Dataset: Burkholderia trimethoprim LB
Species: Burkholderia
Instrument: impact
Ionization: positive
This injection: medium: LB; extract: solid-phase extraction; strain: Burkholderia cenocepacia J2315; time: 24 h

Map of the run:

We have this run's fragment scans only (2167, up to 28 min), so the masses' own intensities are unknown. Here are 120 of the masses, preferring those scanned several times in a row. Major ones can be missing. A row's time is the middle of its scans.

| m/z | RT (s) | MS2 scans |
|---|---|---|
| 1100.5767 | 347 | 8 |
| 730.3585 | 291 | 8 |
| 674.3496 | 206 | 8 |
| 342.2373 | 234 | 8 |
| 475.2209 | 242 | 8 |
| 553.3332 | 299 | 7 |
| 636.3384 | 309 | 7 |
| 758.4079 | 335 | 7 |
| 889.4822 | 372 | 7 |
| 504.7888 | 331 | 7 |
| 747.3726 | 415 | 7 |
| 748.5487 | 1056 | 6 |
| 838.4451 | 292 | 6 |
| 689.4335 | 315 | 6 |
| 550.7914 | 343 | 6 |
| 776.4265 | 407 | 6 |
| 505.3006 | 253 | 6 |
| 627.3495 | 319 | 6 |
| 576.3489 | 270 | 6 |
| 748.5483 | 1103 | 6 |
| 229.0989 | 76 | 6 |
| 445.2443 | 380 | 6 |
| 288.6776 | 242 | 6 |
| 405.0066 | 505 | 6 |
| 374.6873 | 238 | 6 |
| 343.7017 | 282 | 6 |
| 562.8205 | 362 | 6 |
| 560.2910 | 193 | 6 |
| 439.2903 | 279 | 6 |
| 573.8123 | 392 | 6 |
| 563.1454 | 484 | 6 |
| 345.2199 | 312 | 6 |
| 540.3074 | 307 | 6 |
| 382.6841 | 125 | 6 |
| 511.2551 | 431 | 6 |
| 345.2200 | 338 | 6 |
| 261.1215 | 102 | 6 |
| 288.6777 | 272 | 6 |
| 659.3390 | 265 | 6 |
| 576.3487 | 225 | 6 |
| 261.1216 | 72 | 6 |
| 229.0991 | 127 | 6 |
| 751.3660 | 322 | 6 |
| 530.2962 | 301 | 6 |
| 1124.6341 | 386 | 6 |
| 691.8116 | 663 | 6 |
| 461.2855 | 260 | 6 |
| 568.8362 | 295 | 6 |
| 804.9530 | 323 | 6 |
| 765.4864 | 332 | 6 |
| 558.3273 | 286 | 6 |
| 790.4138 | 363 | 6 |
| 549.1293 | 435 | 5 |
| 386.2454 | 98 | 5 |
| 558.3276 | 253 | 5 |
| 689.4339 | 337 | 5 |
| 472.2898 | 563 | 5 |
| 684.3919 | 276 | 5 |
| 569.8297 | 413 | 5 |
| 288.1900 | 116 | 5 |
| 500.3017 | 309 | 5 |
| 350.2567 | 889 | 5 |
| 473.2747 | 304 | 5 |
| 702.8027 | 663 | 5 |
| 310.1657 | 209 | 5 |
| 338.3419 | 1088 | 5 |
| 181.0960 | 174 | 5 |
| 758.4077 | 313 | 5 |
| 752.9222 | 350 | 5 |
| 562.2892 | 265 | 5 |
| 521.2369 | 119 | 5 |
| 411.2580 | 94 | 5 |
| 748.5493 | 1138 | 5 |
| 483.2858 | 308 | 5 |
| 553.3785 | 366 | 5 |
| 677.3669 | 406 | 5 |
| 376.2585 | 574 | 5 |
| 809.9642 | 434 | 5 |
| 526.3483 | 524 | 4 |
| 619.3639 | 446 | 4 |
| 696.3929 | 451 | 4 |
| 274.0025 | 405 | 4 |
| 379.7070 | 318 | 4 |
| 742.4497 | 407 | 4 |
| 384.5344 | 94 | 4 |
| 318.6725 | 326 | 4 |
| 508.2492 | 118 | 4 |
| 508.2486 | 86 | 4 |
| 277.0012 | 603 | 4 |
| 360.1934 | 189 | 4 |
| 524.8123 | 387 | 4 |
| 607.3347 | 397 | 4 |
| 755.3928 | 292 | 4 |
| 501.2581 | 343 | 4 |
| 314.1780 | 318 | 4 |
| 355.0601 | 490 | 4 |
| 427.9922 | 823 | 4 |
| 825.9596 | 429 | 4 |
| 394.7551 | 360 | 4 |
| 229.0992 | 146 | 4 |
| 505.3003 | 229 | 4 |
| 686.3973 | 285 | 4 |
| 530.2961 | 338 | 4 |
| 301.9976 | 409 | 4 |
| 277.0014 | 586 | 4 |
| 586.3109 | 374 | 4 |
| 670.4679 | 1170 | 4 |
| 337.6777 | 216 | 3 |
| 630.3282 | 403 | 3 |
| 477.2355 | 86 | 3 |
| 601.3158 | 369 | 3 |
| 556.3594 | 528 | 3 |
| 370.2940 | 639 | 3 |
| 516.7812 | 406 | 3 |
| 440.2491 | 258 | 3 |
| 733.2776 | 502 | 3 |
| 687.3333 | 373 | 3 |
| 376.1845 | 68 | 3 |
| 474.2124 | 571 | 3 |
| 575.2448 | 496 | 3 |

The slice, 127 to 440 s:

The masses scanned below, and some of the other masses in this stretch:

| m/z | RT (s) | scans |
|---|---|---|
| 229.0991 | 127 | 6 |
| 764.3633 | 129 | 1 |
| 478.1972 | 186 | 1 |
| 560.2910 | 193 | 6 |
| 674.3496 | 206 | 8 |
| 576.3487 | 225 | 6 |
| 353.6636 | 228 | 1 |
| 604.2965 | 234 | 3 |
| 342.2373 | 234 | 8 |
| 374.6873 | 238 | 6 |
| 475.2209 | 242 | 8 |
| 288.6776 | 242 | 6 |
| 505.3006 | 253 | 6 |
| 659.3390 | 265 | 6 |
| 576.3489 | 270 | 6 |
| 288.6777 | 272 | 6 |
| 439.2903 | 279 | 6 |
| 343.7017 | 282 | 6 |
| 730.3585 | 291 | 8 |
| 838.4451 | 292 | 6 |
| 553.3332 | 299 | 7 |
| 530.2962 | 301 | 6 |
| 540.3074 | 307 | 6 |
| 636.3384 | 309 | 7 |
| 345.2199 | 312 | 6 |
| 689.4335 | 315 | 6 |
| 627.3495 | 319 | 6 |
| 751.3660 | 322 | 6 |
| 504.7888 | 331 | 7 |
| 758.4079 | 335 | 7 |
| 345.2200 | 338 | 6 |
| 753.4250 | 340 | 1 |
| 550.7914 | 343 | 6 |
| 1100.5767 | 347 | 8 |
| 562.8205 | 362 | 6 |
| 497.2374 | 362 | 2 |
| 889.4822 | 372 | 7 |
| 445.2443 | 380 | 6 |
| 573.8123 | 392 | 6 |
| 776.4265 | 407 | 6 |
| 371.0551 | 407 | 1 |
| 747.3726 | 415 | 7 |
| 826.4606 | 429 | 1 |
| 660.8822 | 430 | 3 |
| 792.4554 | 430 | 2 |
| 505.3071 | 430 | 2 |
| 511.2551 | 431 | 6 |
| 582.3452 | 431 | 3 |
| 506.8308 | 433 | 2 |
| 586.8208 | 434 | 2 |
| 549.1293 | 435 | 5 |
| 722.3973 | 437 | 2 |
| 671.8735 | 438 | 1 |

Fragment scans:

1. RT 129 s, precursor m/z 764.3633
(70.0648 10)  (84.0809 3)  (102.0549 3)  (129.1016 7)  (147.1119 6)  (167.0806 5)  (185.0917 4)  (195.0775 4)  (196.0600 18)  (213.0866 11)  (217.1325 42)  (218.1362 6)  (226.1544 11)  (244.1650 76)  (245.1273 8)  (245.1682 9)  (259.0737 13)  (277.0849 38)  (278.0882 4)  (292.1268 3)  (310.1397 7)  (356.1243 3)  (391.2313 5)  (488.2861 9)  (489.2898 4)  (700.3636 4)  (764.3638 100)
C35H54N7O10S+; most likely C35H53N7O10S as [M+H]+. No structure assigned. Estimated probability 0.93. Likely class: Polypeptides.
Possible structures for C35H53N7O10S [M+H]+ (probability):
CS(=O)CCC(NC(=O)C(N)CCC(=O)O)C(=O)N1CCCC1C(=O)NC(Cc1ccccc1)C(=O)N1CCCC1C(=O)NC(CCCCN)C(=O)O (in silico) 0.21
none of these 0.79
Peaks:
764.3638 precursor
245.1273 C14H17N2O2+
244.1650 C11H22N3O3+
226.1544 C11H20N3O2+
217.1325 C13H17N2O+
185.0917 C8H13N2O3+
167.0806 C8H11N2O2+
147.1119 C6H15N2O2+
129.1016 C6H13N2O+
70.0648 C4H8N+

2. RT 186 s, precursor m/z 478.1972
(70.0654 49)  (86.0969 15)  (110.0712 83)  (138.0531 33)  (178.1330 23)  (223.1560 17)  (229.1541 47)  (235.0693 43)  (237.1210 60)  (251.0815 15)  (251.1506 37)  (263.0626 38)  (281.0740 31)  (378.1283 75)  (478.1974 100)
C20H30N4NaO8+; most likely C20H30N4O8 as [M+Na]+. No structure assigned. The selected precursor is its M+1 isotope peak. Estimated probability 0.84.

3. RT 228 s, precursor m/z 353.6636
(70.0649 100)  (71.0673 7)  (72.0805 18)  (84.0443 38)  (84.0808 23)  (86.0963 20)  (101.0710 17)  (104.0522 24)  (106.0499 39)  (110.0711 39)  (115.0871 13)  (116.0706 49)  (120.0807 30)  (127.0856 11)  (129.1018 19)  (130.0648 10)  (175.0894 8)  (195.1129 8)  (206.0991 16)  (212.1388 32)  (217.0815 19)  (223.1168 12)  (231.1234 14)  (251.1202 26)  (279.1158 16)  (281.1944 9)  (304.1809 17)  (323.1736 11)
Low-mass fragments fit 120.0807 C8H10N+, 116.0706 C5H10NO2+, 115.0871 C5H11N2O+, 106.0499 C3H8NO3+, 101.0710 C4H9N2O+, 86.0963 C5H12N+, 84.0808 C5H10N+, 72.0805 C4H10N+, 70.0649 C4H8N+. No confident formula. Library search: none.

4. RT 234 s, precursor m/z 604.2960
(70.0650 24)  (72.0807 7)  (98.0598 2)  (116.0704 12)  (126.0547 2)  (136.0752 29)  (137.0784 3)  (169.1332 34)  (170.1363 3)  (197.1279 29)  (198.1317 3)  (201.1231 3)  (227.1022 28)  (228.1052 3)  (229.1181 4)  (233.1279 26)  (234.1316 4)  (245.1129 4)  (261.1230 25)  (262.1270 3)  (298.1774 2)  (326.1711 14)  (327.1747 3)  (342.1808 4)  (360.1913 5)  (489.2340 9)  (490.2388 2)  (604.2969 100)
C29H42N5O9+; most likely C29H41N5O9 as [M+H]+. No structure assigned. Estimated probability 0.97. Likely class: Polypeptides.
Possible structures for C29H41N5O9 [M+H]+ (probability):
beta-casochemotide-1, CC(C)C(NC(=O)C1CCCN1C(=O)C(N)Cc1ccc(O)cc1)C(=O)NC(CCC(=O)O)C(=O)N1CCCC1C(=O)O 0.60
none of these 0.40
Peaks:
604.2969 precursor
489.2340 C24H33N4O7+
360.1913 C19H26N3O4+
342.1808 C19H24N3O3+
326.1711 C15H24N3O5+
261.1230 C14H17N2O3+
245.1129 C10H17N2O5+
233.1279 C13H17N2O2+
229.1181 C10H17N2O4+
227.1022 C10H15N2O4+
201.1231 C9H17N2O3+
197.1279 C10H17N2O2+
169.1332 C9H17N2O+
136.0752 C8H10NO+
126.0547 C6H8NO2+
116.0704 C5H10NO2+
98.0598 C5H8NO+
72.0807 C4H10N+
70.0650 C4H8N+

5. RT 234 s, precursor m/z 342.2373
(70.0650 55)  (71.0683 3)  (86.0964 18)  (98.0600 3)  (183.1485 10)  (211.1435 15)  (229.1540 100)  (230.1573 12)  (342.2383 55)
C17H32N3O4+; most likely C17H31N3O4 as [M+H]+. No structure assigned. Estimated probability 0.78.
Possible structures for C17H31N3O4 [M+H]+ (probability):
diprotin A, CCC(C)C(N)C(=O)N1CCCC1C(=O)NC(C(=O)O)C(C)CC 0.19
Leu-Pro-Ile, CCC(C)C(NC(=O)C1CCCN1C(=O)C(N)CC(C)C)C(=O)O 0.05
Ile-Pro-Leu, CCC(C)C(N)C(=O)N1CCCC1C(=O)NC(CC(C)C)C(=O)O 0.04
none of these 0.72
Peaks:
342.2383 precursor
211.1435 C11H19N2O2+
183.1485 C10H19N2O+
86.0964 C5H12N+
70.0650 C4H8N+

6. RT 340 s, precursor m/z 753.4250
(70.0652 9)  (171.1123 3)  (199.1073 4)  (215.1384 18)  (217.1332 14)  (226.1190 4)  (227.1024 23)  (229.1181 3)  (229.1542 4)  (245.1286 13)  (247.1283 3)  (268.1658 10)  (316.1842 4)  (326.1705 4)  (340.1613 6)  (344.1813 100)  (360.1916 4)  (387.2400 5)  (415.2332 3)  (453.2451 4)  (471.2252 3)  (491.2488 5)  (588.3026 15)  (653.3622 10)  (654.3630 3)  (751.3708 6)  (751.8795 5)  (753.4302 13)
Low-mass fragments fit 70.0652 C4H8N+. No confident formula. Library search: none.

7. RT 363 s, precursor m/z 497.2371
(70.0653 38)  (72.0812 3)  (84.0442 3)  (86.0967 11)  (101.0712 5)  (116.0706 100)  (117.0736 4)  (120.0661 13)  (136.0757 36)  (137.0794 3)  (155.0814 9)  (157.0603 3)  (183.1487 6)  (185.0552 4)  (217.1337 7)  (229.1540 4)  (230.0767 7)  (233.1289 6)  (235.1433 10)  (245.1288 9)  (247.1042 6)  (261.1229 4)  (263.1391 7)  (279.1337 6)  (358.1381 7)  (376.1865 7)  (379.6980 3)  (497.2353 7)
Low-mass fragments fit 116.0706 C5H10NO2+, 101.0712 C4H9N2O+, 86.0967 C5H12N+, 70.0653 C4H8N+. No confident formula. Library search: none.

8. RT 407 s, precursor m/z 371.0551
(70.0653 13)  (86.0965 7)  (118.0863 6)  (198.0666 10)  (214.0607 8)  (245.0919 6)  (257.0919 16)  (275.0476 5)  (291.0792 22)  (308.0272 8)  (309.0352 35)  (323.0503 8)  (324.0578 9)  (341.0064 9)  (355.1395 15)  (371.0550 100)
Losses from the precursor: CH4S to 323.0503. Low-mass fragments fit 118.0863 C5H12NO2+, 86.0965 C5H12N+, 70.0653 C4H8N+. No confident formula. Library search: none.

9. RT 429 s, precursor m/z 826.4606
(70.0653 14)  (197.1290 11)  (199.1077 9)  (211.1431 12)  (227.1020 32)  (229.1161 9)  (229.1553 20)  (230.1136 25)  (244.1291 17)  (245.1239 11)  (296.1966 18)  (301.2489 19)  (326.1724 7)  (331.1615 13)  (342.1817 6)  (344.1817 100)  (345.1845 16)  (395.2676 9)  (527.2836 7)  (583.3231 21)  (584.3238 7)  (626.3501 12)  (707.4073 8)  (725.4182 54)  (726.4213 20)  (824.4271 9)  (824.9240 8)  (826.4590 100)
Low-mass fragments fit 70.0653 C4H8N+. No confident formula. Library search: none.

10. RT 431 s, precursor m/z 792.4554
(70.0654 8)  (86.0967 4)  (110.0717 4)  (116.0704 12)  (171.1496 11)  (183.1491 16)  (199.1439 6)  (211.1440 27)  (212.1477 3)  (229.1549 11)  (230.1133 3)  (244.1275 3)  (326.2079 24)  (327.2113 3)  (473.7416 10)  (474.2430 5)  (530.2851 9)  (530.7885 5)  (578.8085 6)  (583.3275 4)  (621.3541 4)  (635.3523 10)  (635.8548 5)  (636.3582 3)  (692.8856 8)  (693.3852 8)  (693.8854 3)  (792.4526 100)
Low-mass fragments fit 116.0704 C5H10NO2+, 86.0967 C5H12N+, 70.0654 C4H8N+. No confident formula. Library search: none.

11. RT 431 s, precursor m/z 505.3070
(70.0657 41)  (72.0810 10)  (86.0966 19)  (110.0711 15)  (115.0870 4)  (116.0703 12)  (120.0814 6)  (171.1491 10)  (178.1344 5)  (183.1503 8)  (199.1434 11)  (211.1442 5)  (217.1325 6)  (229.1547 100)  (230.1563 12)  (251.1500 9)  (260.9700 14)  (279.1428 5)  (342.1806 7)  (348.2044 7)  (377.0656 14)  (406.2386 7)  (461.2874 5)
Low-mass fragments fit 120.0814 C8H10N+, 116.0703 C5H10NO2+, 86.0966 C5H12N+, 72.0810 C4H10N+, 70.0657 C4H8N+. Ranked ion formulas (unconfirmed): C28H45N2O4S+, score 0.13. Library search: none.

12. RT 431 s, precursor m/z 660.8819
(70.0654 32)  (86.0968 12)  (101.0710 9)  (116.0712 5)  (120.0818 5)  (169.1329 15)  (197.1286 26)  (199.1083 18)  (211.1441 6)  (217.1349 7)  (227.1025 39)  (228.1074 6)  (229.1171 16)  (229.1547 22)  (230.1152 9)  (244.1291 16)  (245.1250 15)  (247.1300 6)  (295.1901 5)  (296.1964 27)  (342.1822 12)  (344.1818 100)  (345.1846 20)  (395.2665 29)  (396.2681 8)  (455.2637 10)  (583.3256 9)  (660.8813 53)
Low-mass fragments fit 116.0712 C5H10NO2+, 101.0710 C4H9N2O+, 86.0968 C5H12N+, 70.0654 C4H8N+. No confident formula. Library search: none.

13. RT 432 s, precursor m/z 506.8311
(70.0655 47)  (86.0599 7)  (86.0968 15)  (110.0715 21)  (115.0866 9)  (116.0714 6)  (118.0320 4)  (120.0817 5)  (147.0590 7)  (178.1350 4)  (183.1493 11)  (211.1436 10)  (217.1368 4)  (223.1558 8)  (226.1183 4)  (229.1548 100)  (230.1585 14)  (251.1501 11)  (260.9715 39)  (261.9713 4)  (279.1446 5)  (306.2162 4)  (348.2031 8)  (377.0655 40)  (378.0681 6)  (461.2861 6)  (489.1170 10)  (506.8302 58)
Low-mass fragments fit 116.0714 C5H10NO2+, 115.0866 C5H11N2O+, 86.0968 C5H12N+, 86.0599 C4H8NO+, 70.0655 C4H8N+. No confident formula. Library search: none.

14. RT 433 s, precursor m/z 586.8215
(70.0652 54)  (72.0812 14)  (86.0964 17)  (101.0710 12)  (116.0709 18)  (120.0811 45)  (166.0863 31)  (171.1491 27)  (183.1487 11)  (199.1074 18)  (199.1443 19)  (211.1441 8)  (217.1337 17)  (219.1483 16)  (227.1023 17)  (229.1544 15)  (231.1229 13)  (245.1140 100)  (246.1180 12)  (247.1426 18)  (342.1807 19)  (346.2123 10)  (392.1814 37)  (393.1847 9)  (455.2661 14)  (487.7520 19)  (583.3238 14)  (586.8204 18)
Low-mass fragments fit 120.0811 C8H10N+, 116.0709 C5H10NO2+, 101.0710 C4H9N2O+, 86.0964 C5H12N+, 72.0812 C4H10N+, 70.0652 C4H8N+. No confident formula. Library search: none.

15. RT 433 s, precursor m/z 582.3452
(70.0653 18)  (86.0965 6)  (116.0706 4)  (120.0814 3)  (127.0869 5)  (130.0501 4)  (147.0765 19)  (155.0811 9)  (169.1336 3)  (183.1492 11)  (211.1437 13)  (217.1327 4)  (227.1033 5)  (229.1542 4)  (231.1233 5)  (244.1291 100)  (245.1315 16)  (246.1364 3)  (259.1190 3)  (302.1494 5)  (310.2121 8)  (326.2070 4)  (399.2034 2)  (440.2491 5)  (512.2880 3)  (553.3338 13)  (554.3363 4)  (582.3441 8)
Low-mass fragments fit 86.0965 C5H12N+, 70.0653 C4H8N+. No confident formula. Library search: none.

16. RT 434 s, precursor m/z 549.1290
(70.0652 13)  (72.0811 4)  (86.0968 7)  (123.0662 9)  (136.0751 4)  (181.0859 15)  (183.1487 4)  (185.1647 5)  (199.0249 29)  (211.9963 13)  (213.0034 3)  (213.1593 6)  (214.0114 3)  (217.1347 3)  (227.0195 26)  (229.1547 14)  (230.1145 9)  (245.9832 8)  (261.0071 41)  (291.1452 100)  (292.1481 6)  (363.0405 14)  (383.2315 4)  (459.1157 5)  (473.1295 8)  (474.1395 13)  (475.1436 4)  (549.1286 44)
Ion formula probably C24H29N4O5S3+. Estimated probability 0.68.
Peaks:
549.1286 precursor
213.1593 C11H21N2O2+
185.1647 C10H21N2O+
181.0859 C10H13O3+
86.0968 C5H12N+
70.0652 C4H8N+

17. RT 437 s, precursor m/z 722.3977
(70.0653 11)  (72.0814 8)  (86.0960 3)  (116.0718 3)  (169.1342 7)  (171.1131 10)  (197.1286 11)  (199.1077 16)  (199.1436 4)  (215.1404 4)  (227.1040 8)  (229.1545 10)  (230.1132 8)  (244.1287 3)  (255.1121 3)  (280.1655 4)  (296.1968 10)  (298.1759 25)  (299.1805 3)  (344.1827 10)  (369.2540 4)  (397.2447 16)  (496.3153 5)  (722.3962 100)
Low-mass fragments fit 116.0718 C5H10NO2+, 86.0960 C5H12N+, 72.0814 C4H10N+, 70.0653 C4H8N+. No confident formula. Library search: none.

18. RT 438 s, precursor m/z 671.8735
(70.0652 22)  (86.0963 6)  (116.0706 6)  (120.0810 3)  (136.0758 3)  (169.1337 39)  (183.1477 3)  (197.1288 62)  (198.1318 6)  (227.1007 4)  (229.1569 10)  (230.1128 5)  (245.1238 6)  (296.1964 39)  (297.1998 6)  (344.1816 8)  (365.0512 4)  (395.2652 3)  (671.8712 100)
Low-mass fragments fit 120.0810 C8H10N+, 116.0706 C5H10NO2+, 86.0963 C5H12N+, 70.0652 C4H8N+. No confident formula. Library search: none.

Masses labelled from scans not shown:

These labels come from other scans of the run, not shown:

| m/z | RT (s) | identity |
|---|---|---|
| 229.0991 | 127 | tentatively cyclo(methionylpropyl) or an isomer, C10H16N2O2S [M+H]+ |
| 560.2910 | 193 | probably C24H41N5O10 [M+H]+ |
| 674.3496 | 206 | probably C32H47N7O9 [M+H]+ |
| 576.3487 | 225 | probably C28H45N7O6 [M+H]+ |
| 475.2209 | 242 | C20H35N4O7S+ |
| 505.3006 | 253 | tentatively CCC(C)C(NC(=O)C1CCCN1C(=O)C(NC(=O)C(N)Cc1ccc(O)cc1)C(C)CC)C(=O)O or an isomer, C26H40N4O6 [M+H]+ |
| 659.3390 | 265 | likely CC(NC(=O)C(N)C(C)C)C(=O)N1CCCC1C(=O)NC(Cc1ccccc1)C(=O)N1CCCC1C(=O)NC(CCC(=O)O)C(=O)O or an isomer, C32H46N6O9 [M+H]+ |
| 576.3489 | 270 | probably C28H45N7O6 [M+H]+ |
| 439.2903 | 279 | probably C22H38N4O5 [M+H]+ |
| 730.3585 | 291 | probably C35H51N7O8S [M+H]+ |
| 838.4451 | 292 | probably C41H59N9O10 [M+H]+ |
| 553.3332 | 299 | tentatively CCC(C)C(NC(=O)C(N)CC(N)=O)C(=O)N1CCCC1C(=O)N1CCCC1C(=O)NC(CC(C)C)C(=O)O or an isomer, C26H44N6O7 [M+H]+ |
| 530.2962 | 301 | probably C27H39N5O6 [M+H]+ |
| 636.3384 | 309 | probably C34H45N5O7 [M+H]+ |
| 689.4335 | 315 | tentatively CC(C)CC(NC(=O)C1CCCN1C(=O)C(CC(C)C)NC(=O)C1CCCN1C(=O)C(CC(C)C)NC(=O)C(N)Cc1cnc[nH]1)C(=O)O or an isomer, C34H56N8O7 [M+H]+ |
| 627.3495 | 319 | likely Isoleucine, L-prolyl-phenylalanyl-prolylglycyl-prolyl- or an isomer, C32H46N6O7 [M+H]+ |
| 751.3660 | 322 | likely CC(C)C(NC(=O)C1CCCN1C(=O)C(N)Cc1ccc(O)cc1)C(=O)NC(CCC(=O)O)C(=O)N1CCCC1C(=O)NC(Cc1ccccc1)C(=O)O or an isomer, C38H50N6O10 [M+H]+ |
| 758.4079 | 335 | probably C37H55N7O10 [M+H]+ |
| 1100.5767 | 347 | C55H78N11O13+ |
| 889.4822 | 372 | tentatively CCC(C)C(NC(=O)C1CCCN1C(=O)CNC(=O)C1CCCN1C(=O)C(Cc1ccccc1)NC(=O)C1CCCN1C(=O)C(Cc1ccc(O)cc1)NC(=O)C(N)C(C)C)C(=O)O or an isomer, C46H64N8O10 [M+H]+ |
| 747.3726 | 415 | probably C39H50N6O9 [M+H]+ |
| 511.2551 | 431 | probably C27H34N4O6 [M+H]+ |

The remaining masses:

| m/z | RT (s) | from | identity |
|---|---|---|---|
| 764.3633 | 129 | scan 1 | probably C35H53N7O10S [M+H]+ |
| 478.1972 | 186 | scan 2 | perhaps an isotope peak of C20H30N4NaO8+ |
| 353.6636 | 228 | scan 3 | no label |
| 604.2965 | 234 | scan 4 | probably C29H41N5O9 [M+H]+ |
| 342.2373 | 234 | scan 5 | probably C17H31N3O4 [M+H]+ |
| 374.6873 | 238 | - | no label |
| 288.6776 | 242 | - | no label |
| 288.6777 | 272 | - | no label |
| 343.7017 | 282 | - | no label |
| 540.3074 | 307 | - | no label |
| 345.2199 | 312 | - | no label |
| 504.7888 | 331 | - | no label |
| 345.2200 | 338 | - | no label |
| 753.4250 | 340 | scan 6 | no label |
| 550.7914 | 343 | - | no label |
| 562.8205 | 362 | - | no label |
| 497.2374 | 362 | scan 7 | no label |
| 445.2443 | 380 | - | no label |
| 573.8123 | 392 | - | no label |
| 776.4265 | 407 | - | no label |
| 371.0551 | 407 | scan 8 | no label |
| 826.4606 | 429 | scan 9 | no label |
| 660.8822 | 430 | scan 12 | no label |
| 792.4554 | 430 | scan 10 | no label |
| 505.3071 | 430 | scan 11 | no label |
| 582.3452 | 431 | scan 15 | no label |
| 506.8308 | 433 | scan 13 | no label |
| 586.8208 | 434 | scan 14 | no label |
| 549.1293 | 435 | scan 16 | tentatively C24H29N4O5S3+ |
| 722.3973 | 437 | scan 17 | no label |
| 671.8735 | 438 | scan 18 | no label |